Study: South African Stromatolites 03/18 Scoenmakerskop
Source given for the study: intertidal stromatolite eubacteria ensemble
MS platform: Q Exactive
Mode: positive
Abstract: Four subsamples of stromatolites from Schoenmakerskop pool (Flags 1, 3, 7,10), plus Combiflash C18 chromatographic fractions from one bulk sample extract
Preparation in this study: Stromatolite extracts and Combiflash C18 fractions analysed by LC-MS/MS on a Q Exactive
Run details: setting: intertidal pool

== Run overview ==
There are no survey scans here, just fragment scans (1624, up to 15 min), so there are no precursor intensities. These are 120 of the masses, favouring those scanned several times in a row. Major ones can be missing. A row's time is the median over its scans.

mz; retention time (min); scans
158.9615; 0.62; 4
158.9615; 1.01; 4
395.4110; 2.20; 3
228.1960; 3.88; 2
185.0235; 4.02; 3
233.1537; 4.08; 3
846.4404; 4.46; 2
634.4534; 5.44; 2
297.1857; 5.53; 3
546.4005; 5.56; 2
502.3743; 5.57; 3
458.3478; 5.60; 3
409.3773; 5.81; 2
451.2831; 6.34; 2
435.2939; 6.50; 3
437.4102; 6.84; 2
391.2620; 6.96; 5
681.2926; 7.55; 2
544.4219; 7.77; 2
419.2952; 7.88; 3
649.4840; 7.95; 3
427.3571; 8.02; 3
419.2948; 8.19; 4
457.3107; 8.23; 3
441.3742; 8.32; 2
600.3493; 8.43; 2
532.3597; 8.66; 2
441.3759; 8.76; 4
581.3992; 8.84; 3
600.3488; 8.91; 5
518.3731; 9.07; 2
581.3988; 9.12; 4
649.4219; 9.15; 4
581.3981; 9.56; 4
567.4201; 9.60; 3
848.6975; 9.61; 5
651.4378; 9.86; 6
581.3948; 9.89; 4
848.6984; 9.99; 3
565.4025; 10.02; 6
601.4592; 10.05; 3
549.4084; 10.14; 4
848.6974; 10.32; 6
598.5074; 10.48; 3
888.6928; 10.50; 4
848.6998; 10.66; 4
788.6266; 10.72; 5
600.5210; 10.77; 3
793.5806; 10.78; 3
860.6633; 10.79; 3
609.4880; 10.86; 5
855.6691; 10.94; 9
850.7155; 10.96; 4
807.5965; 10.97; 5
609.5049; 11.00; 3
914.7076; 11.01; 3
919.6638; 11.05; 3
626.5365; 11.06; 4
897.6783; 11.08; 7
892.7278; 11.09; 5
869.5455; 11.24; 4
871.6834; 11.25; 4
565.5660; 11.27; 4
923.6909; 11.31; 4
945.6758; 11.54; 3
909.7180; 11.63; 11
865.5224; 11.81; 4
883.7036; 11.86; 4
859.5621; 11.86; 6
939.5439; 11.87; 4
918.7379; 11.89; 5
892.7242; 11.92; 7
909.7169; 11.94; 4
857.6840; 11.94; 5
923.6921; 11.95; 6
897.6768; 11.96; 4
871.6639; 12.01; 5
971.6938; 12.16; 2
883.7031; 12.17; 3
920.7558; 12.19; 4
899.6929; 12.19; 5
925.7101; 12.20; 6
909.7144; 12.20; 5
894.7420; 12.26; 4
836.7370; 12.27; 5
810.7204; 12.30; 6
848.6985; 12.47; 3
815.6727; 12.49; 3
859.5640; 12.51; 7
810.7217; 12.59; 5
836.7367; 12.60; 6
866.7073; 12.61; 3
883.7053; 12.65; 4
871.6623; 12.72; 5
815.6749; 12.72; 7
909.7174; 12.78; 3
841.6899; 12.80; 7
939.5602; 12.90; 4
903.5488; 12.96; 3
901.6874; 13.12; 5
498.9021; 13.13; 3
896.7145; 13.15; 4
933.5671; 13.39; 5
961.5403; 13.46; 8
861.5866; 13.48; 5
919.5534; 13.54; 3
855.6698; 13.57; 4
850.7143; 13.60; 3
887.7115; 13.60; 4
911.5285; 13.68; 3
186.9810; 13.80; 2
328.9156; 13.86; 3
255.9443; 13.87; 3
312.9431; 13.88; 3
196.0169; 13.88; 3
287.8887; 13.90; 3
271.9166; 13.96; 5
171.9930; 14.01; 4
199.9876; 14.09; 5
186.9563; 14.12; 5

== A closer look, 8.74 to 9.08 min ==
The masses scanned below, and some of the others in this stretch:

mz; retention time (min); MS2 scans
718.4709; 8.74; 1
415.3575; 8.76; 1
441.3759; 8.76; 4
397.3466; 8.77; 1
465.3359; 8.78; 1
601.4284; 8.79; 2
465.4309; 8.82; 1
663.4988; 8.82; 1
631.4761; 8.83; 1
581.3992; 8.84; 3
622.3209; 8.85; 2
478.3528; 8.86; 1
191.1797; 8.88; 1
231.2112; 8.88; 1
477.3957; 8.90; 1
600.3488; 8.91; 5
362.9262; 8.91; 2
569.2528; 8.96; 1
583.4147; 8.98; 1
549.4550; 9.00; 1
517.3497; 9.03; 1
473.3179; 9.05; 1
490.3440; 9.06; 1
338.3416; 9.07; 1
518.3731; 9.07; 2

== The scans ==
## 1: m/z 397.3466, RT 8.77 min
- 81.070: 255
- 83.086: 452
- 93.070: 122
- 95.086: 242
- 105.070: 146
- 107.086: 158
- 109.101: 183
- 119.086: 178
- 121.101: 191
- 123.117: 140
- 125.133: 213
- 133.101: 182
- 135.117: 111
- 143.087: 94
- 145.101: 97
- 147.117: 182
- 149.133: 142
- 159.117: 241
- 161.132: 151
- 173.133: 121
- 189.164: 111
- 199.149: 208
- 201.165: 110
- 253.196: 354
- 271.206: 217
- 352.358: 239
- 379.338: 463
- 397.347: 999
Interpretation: Ion formula C28H45O+; adduct and structure open. Class: Steroids and steroid derivatives.
Peaks: m/z 81.070 C6H9+; m/z 83.086 C6H11+; m/z 93.070 C7H9+; m/z 95.086 C7H11+; m/z 105.070 C8H9+; m/z 107.086 C8H11+; m/z 109.101 C8H13+; m/z 119.086 C9H11+; m/z 121.101 C9H13+; m/z 123.117 C9H15+; m/z 125.133 C9H17+; m/z 133.101 C10H13+; m/z 135.117 C10H15+; m/z 143.087 C11H11+; m/z 145.101 C11H13+; m/z 147.117 C11H15+; m/z 149.133 C11H17+; m/z 159.117 C12H15+; m/z 161.132 C12H17+; m/z 173.133 C13H17+; m/z 189.164 C14H21+; m/z 199.149 C15H19+; m/z 201.165 C15H21+; m/z 253.196 C19H25+; m/z 271.206 C19H27O+; m/z 397.347 precursor

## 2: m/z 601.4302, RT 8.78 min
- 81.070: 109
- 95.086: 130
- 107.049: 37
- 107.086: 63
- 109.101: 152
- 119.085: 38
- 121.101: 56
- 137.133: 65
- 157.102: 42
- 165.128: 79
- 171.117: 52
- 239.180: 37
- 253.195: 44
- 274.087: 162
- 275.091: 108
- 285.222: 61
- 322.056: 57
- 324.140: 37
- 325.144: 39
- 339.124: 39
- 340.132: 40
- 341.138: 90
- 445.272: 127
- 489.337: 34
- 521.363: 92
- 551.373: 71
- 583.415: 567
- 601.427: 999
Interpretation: Fragments with one fitting formula: 171.117 C13H15+, 165.128 C11H17O+, 157.102 C12H13+, 137.133 C10H17+, 121.101 C9H13+, 109.101 C8H13+, 107.086 C8H11+, 107.049 C7H7O+, 95.086 C7H11+, 81.070 C6H9+. No confident formula. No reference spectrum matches.

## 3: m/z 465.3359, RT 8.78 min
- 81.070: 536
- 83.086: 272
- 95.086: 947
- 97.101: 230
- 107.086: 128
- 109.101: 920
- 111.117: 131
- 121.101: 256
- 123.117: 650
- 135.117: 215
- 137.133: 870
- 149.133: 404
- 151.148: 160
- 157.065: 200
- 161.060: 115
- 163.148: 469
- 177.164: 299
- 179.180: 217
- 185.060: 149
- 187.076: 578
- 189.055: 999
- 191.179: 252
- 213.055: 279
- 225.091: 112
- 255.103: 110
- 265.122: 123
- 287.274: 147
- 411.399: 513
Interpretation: Tentative formulas, best first: C31H45O3+, score 0.88. The first would be C31H44O3 as [M+H]+. Under C31H45O3+: assigned ions: 287.274 C21H35+, 265.122 C18H17O2+, 255.103 C16H15O3+, 225.091 C15H13O2+, 213.055 C13H9O3+, 191.179 C14H23+, 189.055 C11H9O3+, 187.076 C12H11O2+, 185.060 C12H9O2+, 179.180 C13H23+, 177.164 C13H21+, 163.148 C12H19+, 161.060 C10H9O2+, 157.065 C11H9O+, 151.148 C11H19+, 149.133 C11H17+, 137.133 C10H17+, 135.117 C10H15+, 123.117 C9H15+, 121.101 C9H13+, 111.117 C8H15+, 109.101 C8H13+, 107.086 C8H11+, 97.101 C7H13+, 95.086 C7H11+, 83.086 C6H11+, 81.070 C6H9+. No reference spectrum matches.

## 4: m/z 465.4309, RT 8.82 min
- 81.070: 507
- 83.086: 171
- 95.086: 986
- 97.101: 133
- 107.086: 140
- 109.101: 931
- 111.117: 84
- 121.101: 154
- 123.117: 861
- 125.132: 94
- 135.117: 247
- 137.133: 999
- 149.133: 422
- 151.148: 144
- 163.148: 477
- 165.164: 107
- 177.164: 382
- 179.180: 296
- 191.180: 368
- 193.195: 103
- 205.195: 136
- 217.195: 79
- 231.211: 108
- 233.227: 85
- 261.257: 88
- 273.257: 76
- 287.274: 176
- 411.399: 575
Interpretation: Best ion formula, uncertain: C30H57O3+.
Peaks: m/z 81.070 C6H9+; m/z 83.086 C6H11+; m/z 95.086 C7H11+; m/z 97.101 C7H13+; m/z 107.086 C8H11+; m/z 109.101 C8H13+; m/z 111.117 C8H15+; m/z 121.101 C9H13+; m/z 123.117 C9H15+; m/z 125.132 C9H17+; m/z 135.117 C10H15+; m/z 137.133 C10H17+; m/z 149.133 C11H17+; m/z 151.148 C11H19+; m/z 163.148 C12H19+; m/z 165.164 C12H21+; m/z 177.164 C13H21+; m/z 179.180 C13H23+; m/z 191.180 C14H23+; m/z 193.195 C14H25+; m/z 205.195 C15H25+; m/z 217.195 C16H25+; m/z 231.211 C17H27+; m/z 233.227 C17H29+; m/z 261.257 C19H33+; m/z 411.399 C30H51+ loss of 3 H2O

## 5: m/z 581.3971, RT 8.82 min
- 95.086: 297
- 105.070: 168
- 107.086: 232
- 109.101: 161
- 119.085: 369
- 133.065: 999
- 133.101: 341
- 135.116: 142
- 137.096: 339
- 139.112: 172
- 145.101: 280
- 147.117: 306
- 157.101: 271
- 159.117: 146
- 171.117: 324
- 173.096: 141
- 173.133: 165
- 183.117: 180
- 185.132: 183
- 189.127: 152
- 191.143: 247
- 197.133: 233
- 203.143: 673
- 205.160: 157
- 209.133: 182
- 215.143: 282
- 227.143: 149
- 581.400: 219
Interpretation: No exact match. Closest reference: Canthaxanthin (Euglenanone), CC(C=CC=C(C)C=CC1=C(C)C(=O)CCC1(C)C)=CC=CC=C(C)C=CC=C(C)C=CC1=C(C)C(=O)CCC1(C)C ([M+H]+ 565.4040), shifted by +15.9949 (+O). So [M+H]+ of C40H52O3. Likely change: an extra oxygen (hydroxylated or oxidized form). Treat the relationship as a lead only.
Peaks: m/z 95.086 C7H11+; m/z 105.070 C8H9+; m/z 107.086 C8H11+; m/z 109.101 C8H13+; m/z 119.085 C9H11+; m/z 133.065 C9H9O+; m/z 133.101 C10H13+; m/z 137.096 C9H13O+; m/z 139.112 C9H15O+; m/z 145.101 C11H13+; m/z 147.117 C11H15+; m/z 157.101 C12H13+; m/z 159.117 C12H15+; m/z 171.117 C13H15+; m/z 173.096 C12H13O+; m/z 173.133 C13H17+; m/z 183.117 C14H15+; m/z 185.132 C14H17+; m/z 189.127 C13H17O+; m/z 191.143 C13H19O+; m/z 197.133 C15H17+; m/z 203.143 C14H19O+; m/z 209.133 C16H17+; m/z 215.143 C15H19O+; m/z 227.143 C16H19O+; m/z 581.400 precursor

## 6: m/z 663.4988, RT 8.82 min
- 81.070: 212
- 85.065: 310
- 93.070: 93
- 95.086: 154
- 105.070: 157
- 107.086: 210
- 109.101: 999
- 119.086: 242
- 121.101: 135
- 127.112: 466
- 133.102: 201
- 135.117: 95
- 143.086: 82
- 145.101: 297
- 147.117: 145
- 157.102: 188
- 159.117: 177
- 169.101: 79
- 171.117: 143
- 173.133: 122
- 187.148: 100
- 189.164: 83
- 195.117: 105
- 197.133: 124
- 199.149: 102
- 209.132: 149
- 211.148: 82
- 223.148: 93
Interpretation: Tentative formulas, best first: C43H67O5+, score 0.70; C36H72O8P+, score 0.11. Under C43H67O5+: assigned product ions: 223.148 C17H19+, 211.148 C16H19+, 209.132 C16H17+, 199.149 C15H19+, 197.133 C15H17+, 195.117 C15H15+, 189.164 C14H21+, 187.148 C14H19+, 173.133 C13H17+, 171.117 C13H15+, 169.101 C13H13+, 159.117 C12H15+, 157.102 C12H13+, 147.117 C11H15+, 145.101 C11H13+, 143.086 C11H11+, 135.117 C10H15+, 133.102 C10H13+, 127.112 C8H15O+, 121.101 C9H13+, 119.086 C9H11+, 109.101 C8H13+, 107.086 C8H11+, 105.070 C8H9+, 95.086 C7H11+, 93.070 C7H9+, 85.065 C5H9O+, 81.070 C6H9+. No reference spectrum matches.

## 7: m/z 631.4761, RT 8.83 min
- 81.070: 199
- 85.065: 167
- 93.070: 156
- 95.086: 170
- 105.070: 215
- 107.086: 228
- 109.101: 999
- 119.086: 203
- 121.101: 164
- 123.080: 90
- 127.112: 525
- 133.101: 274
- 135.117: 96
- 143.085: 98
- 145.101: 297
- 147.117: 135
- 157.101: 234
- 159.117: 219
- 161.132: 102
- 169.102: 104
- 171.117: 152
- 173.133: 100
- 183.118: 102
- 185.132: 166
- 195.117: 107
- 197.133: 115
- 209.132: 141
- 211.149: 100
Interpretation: Tentative formulas, best first: C39H67O4S+, score 0.81. The first would be C39H66O4S as [M+H]+. Under C39H67O4S+: assigned product ions: 211.149 C16H19+, 209.132 C16H17+, 197.133 C15H17+, 195.117 C15H15+, 185.132 C14H17+, 183.118 C14H15+, 173.133 C13H17+, 171.117 C13H15+, 169.102 C13H13+, 161.132 C12H17+, 159.117 C12H15+, 157.101 C12H13+, 147.117 C11H15+, 145.101 C11H13+, 143.085 C11H11+, 135.117 C10H15+, 133.101 C10H13+, 127.112 C8H15O+, 123.080 C8H11O+, 121.101 C9H13+, 119.086 C9H11+, 109.101 C8H13+, 107.086 C8H11+, 105.070 C8H9+, 95.086 C7H11+, 93.070 C7H9+, 85.065 C5H9O+, 81.070 C6H9+. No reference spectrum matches.

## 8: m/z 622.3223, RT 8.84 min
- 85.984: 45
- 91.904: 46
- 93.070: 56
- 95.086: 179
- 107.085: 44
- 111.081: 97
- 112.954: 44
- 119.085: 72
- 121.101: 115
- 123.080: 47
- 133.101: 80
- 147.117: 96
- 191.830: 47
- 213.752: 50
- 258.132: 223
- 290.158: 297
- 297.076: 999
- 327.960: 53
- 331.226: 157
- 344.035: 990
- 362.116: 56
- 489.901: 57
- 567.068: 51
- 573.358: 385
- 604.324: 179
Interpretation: Fragments with one fitting formula: 147.117 C11H15+, 133.101 C10H13+, 121.101 C9H13+, 119.085 C9H11+, 111.081 C7H11O+, 95.086 C7H11+, 93.070 C7H9+. No confident formula. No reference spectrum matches.

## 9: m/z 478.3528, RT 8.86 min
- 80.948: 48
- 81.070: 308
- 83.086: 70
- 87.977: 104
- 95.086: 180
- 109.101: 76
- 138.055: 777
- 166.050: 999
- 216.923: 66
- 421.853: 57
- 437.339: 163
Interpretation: Ion C28H48NO5+, likely [M+H]+ of C28H47NO5; structure open.
Peaks: m/z 81.070 C6H9+; m/z 83.086 C6H11+; m/z 95.086 C7H11+; m/z 109.101 C8H13+; m/z 138.055 C7H8NO2+; m/z 166.050 C8H8NO3+

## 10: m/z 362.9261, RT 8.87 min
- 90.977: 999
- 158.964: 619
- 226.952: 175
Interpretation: Likely salt cluster ion.

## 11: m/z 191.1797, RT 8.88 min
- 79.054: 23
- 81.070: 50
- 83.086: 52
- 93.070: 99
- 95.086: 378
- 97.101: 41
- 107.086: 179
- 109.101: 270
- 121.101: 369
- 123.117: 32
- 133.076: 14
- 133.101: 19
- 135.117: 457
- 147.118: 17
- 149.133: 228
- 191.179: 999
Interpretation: Ion formula C14H23+; adduct and structure open.
Peaks: m/z 79.054 C6H7+; m/z 81.070 C6H9+; m/z 83.086 C6H11+; m/z 93.070 C7H9+ loss of C7H14; m/z 95.086 C7H11+ loss of C7H12; m/z 97.101 C7H13+ loss of C7H10; m/z 107.086 C8H11+ loss of C6H12; m/z 109.101 C8H13+ loss of C6H10; m/z 121.101 C9H13+ loss of C5H10; m/z 123.117 C9H15+ loss of C5H8; m/z 133.101 C10H13+ loss of C4H10; m/z 135.117 C10H15+ loss of C4H8; m/z 149.133 C11H17+ loss of C3H6; m/z 191.179 precursor

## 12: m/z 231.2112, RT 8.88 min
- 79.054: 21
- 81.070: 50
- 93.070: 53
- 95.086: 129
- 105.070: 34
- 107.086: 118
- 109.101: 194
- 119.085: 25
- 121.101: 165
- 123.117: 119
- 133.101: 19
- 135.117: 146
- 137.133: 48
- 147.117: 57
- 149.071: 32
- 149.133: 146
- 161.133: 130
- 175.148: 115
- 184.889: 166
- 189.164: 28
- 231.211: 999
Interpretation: Ion formula C17H27+; adduct and structure open.
Peaks: m/z 79.054 C6H7+; m/z 81.070 C6H9+; m/z 93.070 C7H9+; m/z 95.086 C7H11+; m/z 105.070 C8H9+; m/z 107.086 C8H11+; m/z 109.101 C8H13+; m/z 119.085 C9H11+; m/z 121.101 C9H13+; m/z 123.117 C9H15+; m/z 133.101 C10H13+ loss of C7H14; m/z 135.117 C10H15+ loss of C7H12; m/z 137.133 C10H17+ loss of C7H10; m/z 147.117 C11H15+ loss of C6H12; m/z 149.133 C11H17+ loss of C6H10; m/z 161.133 C12H17+ loss of C5H10; m/z 175.148 C13H19+ loss of C4H8; m/z 189.164 C14H21+ loss of C3H6; m/z 231.211 precursor
Structure candidates for C17H28O [M+H-H2O]+, most likely first: OC1(C2CCC3CCCCC3C2)C2CCCCC21 0.11; 8-(cyclohepten-1-yl)spiro[4.5]decan-8-ol, OC1(C2=CCCCCC2)CCC2(CCCC2)CC1 0.05; di(cycloocten-1-yl)methanol, OC(C1=CCCCCCC1)C1=CCCCCCC1 0.04; other 0.80

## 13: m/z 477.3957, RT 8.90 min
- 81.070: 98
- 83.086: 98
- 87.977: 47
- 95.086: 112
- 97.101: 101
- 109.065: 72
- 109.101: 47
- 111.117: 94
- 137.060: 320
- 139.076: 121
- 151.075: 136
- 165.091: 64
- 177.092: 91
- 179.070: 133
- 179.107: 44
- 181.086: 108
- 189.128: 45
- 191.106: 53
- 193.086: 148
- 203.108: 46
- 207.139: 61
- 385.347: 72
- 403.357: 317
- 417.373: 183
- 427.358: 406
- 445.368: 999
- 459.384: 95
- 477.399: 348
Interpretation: Ion C30H53O4+, likely [M+H]+ of C30H52O4; structure open.
Peaks: m/z 81.070 C6H9+; m/z 83.086 C6H11+; m/z 95.086 C7H11+; m/z 97.101 C7H13+; m/z 109.065 C7H9O+; m/z 109.101 C8H13+; m/z 111.117 C8H15+; m/z 137.060 C8H9O2+; m/z 139.076 C8H11O2+; m/z 151.075 C9H11O2+; m/z 165.091 C10H13O2+; m/z 177.092 C11H13O2+; m/z 179.070 C10H11O3+; m/z 179.107 C11H15O2+; m/z 181.086 C10H13O3+; m/z 189.128 C13H17O+; m/z 193.086 C11H13O3+; m/z 207.139 C13H19O2+; m/z 385.347 C27H45O+ loss of C3H8O3; m/z 403.357 C27H47O2+ loss of C3H6O2; m/z 417.373 C28H49O2+ loss of C2H4O2; m/z 427.358 C29H47O2+; m/z 445.368 C29H49O3+ loss of CH4O; m/z 459.384 C30H51O3+ loss of H2O; m/z 477.399 precursor

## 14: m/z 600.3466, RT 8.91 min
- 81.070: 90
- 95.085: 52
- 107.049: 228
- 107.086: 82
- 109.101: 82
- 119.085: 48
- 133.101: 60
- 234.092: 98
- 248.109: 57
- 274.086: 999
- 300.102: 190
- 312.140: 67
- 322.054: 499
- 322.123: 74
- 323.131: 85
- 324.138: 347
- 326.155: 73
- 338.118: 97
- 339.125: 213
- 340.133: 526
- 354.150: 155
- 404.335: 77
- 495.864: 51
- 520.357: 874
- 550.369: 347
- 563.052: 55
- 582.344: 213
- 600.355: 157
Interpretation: Fragments with one fitting formula: 133.101 C10H13+, 109.101 C8H13+, 107.086 C8H11+, 107.049 C7H7O+, 95.085 C7H11+, 81.070 C6H9+. No confident formula. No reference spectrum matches.

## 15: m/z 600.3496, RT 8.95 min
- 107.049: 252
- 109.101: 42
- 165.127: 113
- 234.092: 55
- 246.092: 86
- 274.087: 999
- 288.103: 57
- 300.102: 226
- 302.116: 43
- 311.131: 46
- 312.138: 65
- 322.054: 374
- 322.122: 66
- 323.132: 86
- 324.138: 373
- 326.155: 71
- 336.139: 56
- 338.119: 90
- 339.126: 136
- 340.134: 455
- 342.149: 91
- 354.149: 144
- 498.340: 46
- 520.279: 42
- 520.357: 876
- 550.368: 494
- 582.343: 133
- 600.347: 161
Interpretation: Fragments with one fitting formula: 165.127 C11H17O+, 107.049 C7H7O+. Tentative formulas, best first: C31H55NO6PS+, score 0.09. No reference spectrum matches.

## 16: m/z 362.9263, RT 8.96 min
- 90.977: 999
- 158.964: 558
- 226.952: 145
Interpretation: Likely salt cluster ion.

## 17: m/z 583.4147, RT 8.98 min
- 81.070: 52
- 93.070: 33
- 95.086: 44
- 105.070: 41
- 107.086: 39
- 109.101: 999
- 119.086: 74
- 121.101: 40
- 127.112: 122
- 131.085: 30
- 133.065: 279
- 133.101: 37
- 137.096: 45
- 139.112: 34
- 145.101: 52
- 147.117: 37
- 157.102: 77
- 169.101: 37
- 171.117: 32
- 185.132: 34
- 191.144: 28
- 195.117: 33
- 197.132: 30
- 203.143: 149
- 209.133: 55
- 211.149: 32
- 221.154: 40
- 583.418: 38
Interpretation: Ion formula C40H55O3+; adduct and structure open. Class: Prenol lipids.
Peaks: m/z 81.070 C6H9+; m/z 95.086 C7H11+; m/z 105.070 C8H9+; m/z 109.101 C8H13+; m/z 119.086 C9H11+; m/z 121.101 C9H13+; m/z 127.112 C8H15O+; m/z 133.065 C9H9O+; m/z 137.096 C9H13O+; m/z 145.101 C11H13+; m/z 157.102 C12H13+; m/z 203.143 C14H19O+; m/z 209.133 C16H17+; m/z 221.154 C14H21O2+; m/z 583.418 precursor

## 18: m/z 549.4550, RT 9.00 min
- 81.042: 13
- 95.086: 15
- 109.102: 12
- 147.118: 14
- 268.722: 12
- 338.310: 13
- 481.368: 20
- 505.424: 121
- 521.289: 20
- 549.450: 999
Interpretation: Fragments with one fitting formula: 109.102 C8H13+, 95.086 C7H11+. No confident formula. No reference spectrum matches.

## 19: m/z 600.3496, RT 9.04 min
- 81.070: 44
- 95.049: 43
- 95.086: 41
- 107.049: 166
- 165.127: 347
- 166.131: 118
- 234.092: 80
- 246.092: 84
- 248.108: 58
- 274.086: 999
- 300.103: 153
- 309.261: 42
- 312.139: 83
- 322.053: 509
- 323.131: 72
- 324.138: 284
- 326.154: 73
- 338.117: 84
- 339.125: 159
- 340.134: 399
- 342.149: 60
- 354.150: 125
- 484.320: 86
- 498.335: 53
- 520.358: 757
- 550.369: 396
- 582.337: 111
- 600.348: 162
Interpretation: Precursor loses H2O to 582.337. Fragments with one fitting formula: 165.127 C11H17O+, 107.049 C7H7O+. No confident formula. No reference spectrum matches.

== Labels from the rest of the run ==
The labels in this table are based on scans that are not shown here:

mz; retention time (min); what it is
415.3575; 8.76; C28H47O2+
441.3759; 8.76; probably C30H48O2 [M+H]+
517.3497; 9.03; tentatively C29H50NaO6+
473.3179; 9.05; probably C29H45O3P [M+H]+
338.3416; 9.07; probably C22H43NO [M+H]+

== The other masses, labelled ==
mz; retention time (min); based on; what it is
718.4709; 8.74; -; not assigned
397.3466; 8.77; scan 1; C28H45O+
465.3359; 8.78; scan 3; not assigned
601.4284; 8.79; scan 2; not assigned
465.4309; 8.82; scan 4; tentatively C30H57O3+
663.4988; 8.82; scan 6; not assigned
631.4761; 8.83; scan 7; not assigned
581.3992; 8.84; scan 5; probably C40H52O3 [M+H]+
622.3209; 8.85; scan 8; not assigned
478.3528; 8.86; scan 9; probably C28H47NO5 [M+H]+
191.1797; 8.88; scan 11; C14H23+
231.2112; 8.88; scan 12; C17H27+
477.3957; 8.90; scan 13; probably C30H52O4 [M+H]+
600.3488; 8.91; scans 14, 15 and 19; not assigned
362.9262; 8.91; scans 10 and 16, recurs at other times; probably a salt cluster ion (perhaps background, or a peak's tail)
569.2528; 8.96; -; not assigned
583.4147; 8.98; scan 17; C40H55O3+
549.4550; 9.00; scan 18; not assigned
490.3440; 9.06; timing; probably [M+NH4]+ of the molecule that gives 473.3179 (C29H45O3P)
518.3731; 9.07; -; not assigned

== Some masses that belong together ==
- At 9.05 min, 2 masses probably come from one molecule, C29H45O3P: 473.3179 [M+H]+ and 490.3440 [M+NH4]+.